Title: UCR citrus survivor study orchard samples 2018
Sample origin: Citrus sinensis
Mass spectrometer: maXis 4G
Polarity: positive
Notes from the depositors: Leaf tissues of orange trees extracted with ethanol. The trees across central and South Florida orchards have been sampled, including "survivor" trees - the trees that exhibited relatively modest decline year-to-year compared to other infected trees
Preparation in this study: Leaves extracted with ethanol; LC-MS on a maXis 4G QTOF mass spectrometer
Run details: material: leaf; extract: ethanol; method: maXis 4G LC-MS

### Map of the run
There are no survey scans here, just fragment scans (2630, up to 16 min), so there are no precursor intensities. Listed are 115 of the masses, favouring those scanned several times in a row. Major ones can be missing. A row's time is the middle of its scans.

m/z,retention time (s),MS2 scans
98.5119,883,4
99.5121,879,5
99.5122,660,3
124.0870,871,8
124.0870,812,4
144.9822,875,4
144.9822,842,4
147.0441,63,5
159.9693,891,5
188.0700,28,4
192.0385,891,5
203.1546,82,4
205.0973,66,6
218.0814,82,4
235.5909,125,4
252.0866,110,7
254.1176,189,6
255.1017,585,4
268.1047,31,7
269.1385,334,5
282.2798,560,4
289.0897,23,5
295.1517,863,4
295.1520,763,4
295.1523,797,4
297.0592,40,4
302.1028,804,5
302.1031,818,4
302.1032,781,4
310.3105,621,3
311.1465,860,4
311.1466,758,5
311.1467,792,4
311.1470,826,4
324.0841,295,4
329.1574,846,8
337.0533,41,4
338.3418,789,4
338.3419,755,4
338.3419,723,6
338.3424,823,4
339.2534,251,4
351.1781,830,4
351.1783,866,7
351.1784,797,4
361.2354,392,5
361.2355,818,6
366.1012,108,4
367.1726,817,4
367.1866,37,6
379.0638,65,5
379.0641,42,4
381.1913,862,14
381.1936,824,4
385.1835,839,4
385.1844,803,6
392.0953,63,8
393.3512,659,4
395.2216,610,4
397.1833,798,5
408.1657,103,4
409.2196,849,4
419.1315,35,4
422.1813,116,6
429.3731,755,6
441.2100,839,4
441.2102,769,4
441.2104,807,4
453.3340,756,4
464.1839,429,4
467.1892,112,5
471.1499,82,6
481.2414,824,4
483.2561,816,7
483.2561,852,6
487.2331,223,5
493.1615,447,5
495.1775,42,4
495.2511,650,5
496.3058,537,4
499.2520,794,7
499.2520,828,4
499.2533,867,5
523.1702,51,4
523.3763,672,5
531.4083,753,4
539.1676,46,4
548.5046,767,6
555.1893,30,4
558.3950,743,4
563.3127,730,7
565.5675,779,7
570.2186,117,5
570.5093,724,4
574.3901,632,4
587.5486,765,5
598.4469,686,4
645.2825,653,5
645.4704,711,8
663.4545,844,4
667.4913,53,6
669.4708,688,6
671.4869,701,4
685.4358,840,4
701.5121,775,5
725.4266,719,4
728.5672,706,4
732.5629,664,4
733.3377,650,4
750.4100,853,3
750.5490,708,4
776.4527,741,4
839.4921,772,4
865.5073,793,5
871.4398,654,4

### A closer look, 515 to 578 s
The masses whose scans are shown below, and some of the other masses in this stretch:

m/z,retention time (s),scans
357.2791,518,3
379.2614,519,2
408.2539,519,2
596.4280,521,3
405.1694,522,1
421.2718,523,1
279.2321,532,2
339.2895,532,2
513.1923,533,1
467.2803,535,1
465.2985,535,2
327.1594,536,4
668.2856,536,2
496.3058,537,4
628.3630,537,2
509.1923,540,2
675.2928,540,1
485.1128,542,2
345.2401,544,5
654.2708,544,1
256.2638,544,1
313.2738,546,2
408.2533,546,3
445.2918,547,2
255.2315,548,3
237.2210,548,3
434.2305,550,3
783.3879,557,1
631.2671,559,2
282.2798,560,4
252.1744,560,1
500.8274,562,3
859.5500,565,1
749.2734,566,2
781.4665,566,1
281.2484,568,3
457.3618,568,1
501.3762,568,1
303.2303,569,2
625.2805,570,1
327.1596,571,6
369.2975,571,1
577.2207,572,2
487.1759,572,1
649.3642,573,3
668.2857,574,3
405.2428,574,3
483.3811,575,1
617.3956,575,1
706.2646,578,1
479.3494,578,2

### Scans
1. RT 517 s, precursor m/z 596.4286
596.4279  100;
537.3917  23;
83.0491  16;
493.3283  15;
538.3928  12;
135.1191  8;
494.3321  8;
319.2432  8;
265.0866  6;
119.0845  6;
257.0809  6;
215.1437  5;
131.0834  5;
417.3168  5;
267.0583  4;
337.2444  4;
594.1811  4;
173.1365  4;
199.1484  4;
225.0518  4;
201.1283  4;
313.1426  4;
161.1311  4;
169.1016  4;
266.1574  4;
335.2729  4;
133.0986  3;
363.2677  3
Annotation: Low-mass fragments fit 169.1016 C13H13+, 83.0491 C5H7O+.

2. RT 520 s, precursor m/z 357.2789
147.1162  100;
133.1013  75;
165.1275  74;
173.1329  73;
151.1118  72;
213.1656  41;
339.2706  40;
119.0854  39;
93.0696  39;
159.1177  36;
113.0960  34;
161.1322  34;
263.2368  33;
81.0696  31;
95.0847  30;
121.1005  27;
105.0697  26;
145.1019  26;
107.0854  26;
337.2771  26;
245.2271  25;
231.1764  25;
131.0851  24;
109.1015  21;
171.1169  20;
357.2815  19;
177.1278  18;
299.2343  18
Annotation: Ion formula C24H37O2+; adduct and structure open.
Peak assignments: 81.0696 C6H9+ | 93.0696 C7H9+ | 95.0847 C7H11+ | 105.0697 C8H9+ | 107.0854 C8H11+ | 109.1015 C8H13+ | 113.0960 C7H13O+ | 119.0854 C9H11+ | 121.1005 C9H13+ | 131.0851 C10H11+ | 133.1013 C10H13+ | 145.1019 C11H13+ | 147.1162 C11H15+ | 151.1118 C10H15O+ | 159.1177 C12H15+ (loss of C12H22O2) | 161.1322 C12H17+ (loss of C12H20O2) | 165.1275 C11H17O+ (loss of C13H20O) | 171.1169 C13H15+ (loss of C11H22O2) | 173.1329 C13H17+ (loss of C11H20O2) | 177.1278 C12H17O+ (loss of C12H20O) | 245.2271 C18H29+ (loss of C6H8O2) | 263.2368 C18H31O+ (loss of C6H6O) | 357.2815 C24H37O2+ precursor

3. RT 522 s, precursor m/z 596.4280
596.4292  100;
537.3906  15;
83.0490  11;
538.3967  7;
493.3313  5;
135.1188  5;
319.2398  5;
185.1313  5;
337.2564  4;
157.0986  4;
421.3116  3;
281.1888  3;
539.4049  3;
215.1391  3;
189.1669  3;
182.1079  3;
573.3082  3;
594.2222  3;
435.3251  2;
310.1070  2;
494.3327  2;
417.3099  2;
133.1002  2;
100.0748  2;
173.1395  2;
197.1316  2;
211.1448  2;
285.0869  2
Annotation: Low-mass fragments fit 173.1395 C7H17N4O+, 83.0490 C5H7O+.

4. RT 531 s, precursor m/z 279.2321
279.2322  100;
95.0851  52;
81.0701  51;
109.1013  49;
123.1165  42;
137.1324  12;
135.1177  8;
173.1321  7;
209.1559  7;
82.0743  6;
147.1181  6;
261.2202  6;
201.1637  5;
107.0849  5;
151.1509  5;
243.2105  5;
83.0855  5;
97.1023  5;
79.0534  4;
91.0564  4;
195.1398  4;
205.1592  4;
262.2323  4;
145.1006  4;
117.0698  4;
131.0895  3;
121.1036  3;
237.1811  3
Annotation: Probably FA 18:3, C18H30O2, as [M+H]+.
Peak assignments: 79.0534 C6H7+ | 81.0701 C6H9+ (loss of C12H22O2) | 83.0855 C6H11+ (loss of C12H20O2) | 95.0851 C7H11+ (loss of C11H20O2) | 107.0849 C8H11+ (loss of C10H20O2) | 109.1013 C8H13+ (loss of C10H18O2) | 117.0698 C9H9+ | 123.1165 C9H15+ (loss of C9H16O2) | 135.1177 C10H15+ (loss of C8H16O2) | 137.1324 C10H17+ (loss of C8H14O2) | 145.1006 C11H13+ | 201.1637 C15H21+ | 205.1592 C14H21O+ (loss of C4H10O) | 243.2105 C18H27+ (loss of 2 H2O) | 261.2202 C18H29O+ (loss of H2O) | 279.2322 C18H31O2+ precursor

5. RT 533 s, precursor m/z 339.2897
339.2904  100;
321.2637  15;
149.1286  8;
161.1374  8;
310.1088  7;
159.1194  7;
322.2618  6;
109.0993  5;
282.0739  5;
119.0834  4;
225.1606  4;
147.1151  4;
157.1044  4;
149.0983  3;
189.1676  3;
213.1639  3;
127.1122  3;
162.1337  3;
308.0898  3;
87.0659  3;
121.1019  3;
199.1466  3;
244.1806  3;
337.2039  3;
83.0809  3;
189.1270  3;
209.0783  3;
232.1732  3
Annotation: Tentative composition C21H39O3+. This scan alone may not settle the call.

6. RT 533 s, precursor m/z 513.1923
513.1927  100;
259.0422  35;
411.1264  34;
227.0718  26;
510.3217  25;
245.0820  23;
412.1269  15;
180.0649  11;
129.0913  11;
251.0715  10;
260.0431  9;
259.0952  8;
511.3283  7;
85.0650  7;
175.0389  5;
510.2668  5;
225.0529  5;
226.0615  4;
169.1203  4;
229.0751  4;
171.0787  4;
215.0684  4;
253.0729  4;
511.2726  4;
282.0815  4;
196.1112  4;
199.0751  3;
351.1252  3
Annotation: Low-mass fragments fit 129.0913 C7H13O2+, 85.0650 C5H9O+.

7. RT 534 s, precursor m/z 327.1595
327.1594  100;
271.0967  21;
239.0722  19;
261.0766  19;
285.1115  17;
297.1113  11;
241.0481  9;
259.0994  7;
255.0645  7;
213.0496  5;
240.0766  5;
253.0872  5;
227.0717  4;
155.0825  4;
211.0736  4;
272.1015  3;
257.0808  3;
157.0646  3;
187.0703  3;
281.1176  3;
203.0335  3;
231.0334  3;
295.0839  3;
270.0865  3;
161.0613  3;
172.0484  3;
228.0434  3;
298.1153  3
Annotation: Ion formula C20H23O4+; adduct and structure open. This scan alone may not settle the call.

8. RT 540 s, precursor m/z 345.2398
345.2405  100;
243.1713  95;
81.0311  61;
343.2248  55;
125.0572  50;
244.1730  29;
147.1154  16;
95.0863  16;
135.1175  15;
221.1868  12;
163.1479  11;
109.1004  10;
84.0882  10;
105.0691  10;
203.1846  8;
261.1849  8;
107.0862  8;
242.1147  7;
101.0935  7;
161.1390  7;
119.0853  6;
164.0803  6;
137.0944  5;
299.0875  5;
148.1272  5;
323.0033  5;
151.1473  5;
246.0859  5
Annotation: Ion formula C20H34NaO3+; adduct and structure open.
Candidates for C20H34O3 [M+Na]+, with the chance of each: CC(C)CC(=O)OC1CC(C)(C)C2CCC3(C)CC12CCC3O (6%) | CC(C)CC(=O)OC1CC2(C)OC(C)(C)C1CC1C(C)CCC12 (6%) | CC1=CCC2(C)CCC(O)(C(C)C)C2C(OC(=O)CC(C)C)C1 (4%) | none of these (84%)
Peak assignments: 81.0311 C3H6NaO+ | 95.0863 C7H11+ | 105.0691 C8H9+ | 107.0862 C8H11+ | 109.1004 C8H13+ | 119.0853 C9H11+ | 125.0572 C5H10NaO2+ | 135.1175 C10H15+ | 137.0944 C7H14NaO+ | 151.1473 C11H19+ (loss of C9H15NaO3) | 163.1479 C12H19+ (loss of C8H15NaO3) | 221.1868 C13H26NaO+ (loss of C7H8O2) | 243.1713 C15H24NaO+ (loss of C5H10O2) | 261.1849 C17H25O2+ | 345.2405 C20H34NaO3+ precursor

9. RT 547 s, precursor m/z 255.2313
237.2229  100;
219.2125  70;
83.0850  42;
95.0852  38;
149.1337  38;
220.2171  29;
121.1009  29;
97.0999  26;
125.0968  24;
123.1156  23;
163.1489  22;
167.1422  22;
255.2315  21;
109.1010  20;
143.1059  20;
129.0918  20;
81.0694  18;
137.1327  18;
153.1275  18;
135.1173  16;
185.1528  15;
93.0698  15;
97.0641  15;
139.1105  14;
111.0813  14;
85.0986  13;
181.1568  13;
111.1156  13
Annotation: Ion formula C16H31O2+; adduct and structure open.

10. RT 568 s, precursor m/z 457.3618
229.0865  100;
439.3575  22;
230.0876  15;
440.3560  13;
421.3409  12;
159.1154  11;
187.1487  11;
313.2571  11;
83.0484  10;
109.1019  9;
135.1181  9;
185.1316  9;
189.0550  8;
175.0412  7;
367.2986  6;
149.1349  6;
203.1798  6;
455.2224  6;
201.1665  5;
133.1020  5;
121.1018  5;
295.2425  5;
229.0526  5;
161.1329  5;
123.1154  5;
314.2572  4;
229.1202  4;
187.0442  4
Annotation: Precursor loses 2 H2O to 421.3409. Low-mass fragments fit 109.1019 C8H13+.

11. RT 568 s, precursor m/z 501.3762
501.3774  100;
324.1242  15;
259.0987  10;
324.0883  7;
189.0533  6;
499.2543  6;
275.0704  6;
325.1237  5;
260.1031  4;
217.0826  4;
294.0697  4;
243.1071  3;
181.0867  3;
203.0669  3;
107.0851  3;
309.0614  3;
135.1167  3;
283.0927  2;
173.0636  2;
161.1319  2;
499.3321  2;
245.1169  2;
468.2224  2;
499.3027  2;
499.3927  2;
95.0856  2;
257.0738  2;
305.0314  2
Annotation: Ion formula C26H54NaO7+; adduct and structure open. This ion alone may not settle the call.

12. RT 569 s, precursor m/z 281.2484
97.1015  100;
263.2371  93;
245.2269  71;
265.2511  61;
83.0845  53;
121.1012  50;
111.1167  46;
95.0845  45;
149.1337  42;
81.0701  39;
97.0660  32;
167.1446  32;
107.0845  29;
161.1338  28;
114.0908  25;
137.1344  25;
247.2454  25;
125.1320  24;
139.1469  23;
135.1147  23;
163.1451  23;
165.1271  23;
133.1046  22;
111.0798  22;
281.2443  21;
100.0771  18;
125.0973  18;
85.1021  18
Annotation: Ion formula C18H33O2+; adduct and structure open.

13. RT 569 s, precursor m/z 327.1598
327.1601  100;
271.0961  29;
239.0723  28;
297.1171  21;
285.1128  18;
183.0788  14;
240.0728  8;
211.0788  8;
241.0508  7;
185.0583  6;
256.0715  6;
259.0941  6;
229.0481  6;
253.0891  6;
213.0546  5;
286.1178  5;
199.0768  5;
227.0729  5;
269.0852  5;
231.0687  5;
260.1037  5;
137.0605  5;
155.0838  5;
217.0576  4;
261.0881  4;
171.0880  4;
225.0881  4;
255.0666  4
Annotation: Ion formula C20H23O4+; adduct and structure open. This scan alone may not settle the call.

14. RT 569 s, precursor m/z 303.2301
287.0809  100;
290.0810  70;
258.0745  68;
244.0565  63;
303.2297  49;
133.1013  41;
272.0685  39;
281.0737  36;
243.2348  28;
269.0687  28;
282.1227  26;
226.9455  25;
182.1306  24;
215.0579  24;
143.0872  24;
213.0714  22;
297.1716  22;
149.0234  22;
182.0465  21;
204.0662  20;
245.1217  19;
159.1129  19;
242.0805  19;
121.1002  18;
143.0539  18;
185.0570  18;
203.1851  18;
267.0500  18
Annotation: Ion formula C18H32NaO2+; adduct and structure open. This ion alone may not settle the call. Some main peaks are unassigned, so the spectrum may be mixed.

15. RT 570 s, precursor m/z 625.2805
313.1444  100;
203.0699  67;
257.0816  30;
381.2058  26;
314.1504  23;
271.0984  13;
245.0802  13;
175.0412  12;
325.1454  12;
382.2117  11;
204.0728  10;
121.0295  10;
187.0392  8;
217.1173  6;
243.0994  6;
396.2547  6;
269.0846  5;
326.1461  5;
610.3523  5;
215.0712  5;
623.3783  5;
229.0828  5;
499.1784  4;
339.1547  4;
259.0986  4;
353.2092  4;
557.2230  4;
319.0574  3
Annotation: Ion formula C38H41O8+; adduct and structure open. Class: Coumarins and derivatives.
Peak assignments: 187.0392 C11H7O3+ | 203.0699 C12H11O3+ | 245.0802 C14H13O4+ | 257.0816 C15H13O4+ | 313.1444 C19H21O4+ | 381.2058 C24H29O4+

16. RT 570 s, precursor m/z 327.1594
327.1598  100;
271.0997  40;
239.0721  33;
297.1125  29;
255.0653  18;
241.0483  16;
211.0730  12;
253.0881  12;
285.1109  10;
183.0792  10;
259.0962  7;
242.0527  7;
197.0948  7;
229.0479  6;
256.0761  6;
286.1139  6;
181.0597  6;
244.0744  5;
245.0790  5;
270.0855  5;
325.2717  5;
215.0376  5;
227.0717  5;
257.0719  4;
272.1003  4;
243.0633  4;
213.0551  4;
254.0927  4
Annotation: Ion formula C20H23O4+; adduct and structure open. This scan alone may not settle the call.

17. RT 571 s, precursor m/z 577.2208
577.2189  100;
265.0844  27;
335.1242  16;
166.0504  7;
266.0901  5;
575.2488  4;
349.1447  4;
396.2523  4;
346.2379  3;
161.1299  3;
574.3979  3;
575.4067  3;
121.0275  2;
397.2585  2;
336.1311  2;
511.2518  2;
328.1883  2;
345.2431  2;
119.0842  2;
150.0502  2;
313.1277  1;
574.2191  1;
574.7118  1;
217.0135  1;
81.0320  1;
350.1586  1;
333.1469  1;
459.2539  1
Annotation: Likely formula C34H34O7 ([M+Na]+, ion C34H34NaO7+). Class: Coumarins and derivatives. This scan alone may not settle the call.
Candidates for C34H34O7 [M+Na]+, with the chance of each: C=CC(C)(C)c1c2c3c(c4ccc(=O)oc14)OC(C)(C=Cc1c(OC)ccc4ccc(=O)oc14)CC3CC(C)(C)O2 (11%) | C=CC(C)(C)c1c2c3c(c4ccc(=O)oc14)OC(C)(C=Cc1cc4ccc(=O)oc4cc1OC)CC3CC(C)(C)O2 (in silico) (6%) | none of these (83%)
Peak assignments: 81.0320 C3H6NaO+ | 121.0275 C7H5O2+ | 265.0844 C15H14NaO3+ | 313.1277 C15H21O7+ | 335.1242 C19H20NaO4+ | 349.1447 C22H21O4+ | 577.2189 C34H34NaO7+ precursor

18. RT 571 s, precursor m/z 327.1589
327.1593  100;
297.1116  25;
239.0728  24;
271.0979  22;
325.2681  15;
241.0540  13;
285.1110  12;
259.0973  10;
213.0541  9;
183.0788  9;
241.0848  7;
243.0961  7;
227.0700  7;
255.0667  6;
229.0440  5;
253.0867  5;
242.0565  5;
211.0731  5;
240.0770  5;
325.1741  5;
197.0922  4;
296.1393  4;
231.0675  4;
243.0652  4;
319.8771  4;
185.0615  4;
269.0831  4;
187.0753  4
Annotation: Ion formula C20H23O4+; adduct and structure open. This scan alone may not settle the call.

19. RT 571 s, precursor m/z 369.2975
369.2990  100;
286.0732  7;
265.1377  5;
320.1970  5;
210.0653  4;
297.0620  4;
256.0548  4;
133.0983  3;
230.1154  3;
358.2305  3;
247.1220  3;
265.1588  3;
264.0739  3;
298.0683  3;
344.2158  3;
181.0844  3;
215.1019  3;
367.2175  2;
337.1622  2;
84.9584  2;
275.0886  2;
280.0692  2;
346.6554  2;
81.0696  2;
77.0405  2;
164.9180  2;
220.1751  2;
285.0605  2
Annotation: Ion formula C20H42NaO4+; adduct and structure open. This ion alone may not settle the call.

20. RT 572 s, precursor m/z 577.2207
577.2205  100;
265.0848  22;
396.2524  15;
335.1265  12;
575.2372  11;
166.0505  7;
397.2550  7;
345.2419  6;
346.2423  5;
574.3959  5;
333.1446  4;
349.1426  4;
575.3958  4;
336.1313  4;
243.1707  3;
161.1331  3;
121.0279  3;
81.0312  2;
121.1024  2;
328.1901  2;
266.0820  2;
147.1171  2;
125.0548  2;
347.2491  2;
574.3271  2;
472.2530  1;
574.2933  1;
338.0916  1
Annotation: Ion formula C34H34NaO7+; adduct and structure open. This scan alone may not settle the call.

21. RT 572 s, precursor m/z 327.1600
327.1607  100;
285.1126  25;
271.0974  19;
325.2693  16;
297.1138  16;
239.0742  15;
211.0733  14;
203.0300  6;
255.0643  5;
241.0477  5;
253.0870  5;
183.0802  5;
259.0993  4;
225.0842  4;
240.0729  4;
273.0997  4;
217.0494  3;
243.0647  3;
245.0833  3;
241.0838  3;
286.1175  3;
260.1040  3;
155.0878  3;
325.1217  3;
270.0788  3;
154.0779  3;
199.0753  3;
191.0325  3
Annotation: Ion formula C20H23O4+; adduct and structure open. This scan alone may not settle the call.

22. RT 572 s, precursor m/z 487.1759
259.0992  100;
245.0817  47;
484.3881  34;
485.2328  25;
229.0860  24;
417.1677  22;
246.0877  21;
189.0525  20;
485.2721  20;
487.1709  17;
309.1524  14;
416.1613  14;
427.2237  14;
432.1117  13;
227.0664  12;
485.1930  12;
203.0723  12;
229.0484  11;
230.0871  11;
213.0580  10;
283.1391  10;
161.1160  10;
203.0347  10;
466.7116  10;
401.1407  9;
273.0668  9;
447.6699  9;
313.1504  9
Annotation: Ion formula C29H27O7+; adduct and structure open. This scan alone may not settle the call. Some main peaks are unassigned, so the spectrum may be mixed.

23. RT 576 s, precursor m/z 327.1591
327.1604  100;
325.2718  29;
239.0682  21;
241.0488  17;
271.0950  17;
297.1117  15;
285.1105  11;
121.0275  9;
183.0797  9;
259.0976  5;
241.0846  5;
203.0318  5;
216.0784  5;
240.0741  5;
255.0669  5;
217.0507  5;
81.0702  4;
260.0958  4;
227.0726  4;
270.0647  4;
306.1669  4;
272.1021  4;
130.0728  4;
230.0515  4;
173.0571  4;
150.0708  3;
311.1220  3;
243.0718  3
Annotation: Likely formula C20H22O4 ([M+H]+, ion C20H23O4+).

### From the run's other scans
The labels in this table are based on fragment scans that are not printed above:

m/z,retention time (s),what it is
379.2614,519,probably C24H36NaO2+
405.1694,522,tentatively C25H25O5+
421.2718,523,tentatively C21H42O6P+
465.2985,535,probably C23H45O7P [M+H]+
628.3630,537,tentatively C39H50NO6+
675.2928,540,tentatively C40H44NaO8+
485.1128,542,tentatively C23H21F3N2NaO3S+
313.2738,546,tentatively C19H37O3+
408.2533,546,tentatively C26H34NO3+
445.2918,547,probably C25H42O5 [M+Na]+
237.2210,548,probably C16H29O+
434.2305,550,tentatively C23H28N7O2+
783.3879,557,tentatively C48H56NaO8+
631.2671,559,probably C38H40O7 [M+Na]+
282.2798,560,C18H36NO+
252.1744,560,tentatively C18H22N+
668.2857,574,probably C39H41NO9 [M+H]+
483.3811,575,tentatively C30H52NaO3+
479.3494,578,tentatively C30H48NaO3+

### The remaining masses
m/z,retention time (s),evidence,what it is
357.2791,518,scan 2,C24H37O2+
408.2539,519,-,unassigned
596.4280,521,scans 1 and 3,unassigned
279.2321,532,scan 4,"likely FA 18:3, C18H30O2 [M+H]+"
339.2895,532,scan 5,tentatively C21H39O3+
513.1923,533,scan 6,unassigned
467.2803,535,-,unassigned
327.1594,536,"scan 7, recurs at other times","probably C20H23O4+ (perhaps background, or a peak's tail)"
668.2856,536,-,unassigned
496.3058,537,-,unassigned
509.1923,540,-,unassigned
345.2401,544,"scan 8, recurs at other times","C20H34NaO3+ (perhaps background, or a peak's tail)"
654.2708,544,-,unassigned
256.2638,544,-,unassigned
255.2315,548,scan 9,probably C16H31O2+
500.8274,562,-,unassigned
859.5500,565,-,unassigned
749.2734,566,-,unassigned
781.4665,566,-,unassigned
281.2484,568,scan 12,probably C18H33O2+
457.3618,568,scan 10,unassigned
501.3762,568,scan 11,probably C26H54NaO7+
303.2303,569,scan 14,probably C18H32NaO2+ (the spectrum may be mixed)
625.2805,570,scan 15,C38H41O8+
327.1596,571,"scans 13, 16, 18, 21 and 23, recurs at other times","probably C20H22O4 [M+H]+ (perhaps background, or a peak's tail)"
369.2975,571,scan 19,probably C20H42NaO4+
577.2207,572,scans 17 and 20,probably C34H34O7 [M+Na]+
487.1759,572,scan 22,probably C29H27O7+ (the spectrum may be mixed)
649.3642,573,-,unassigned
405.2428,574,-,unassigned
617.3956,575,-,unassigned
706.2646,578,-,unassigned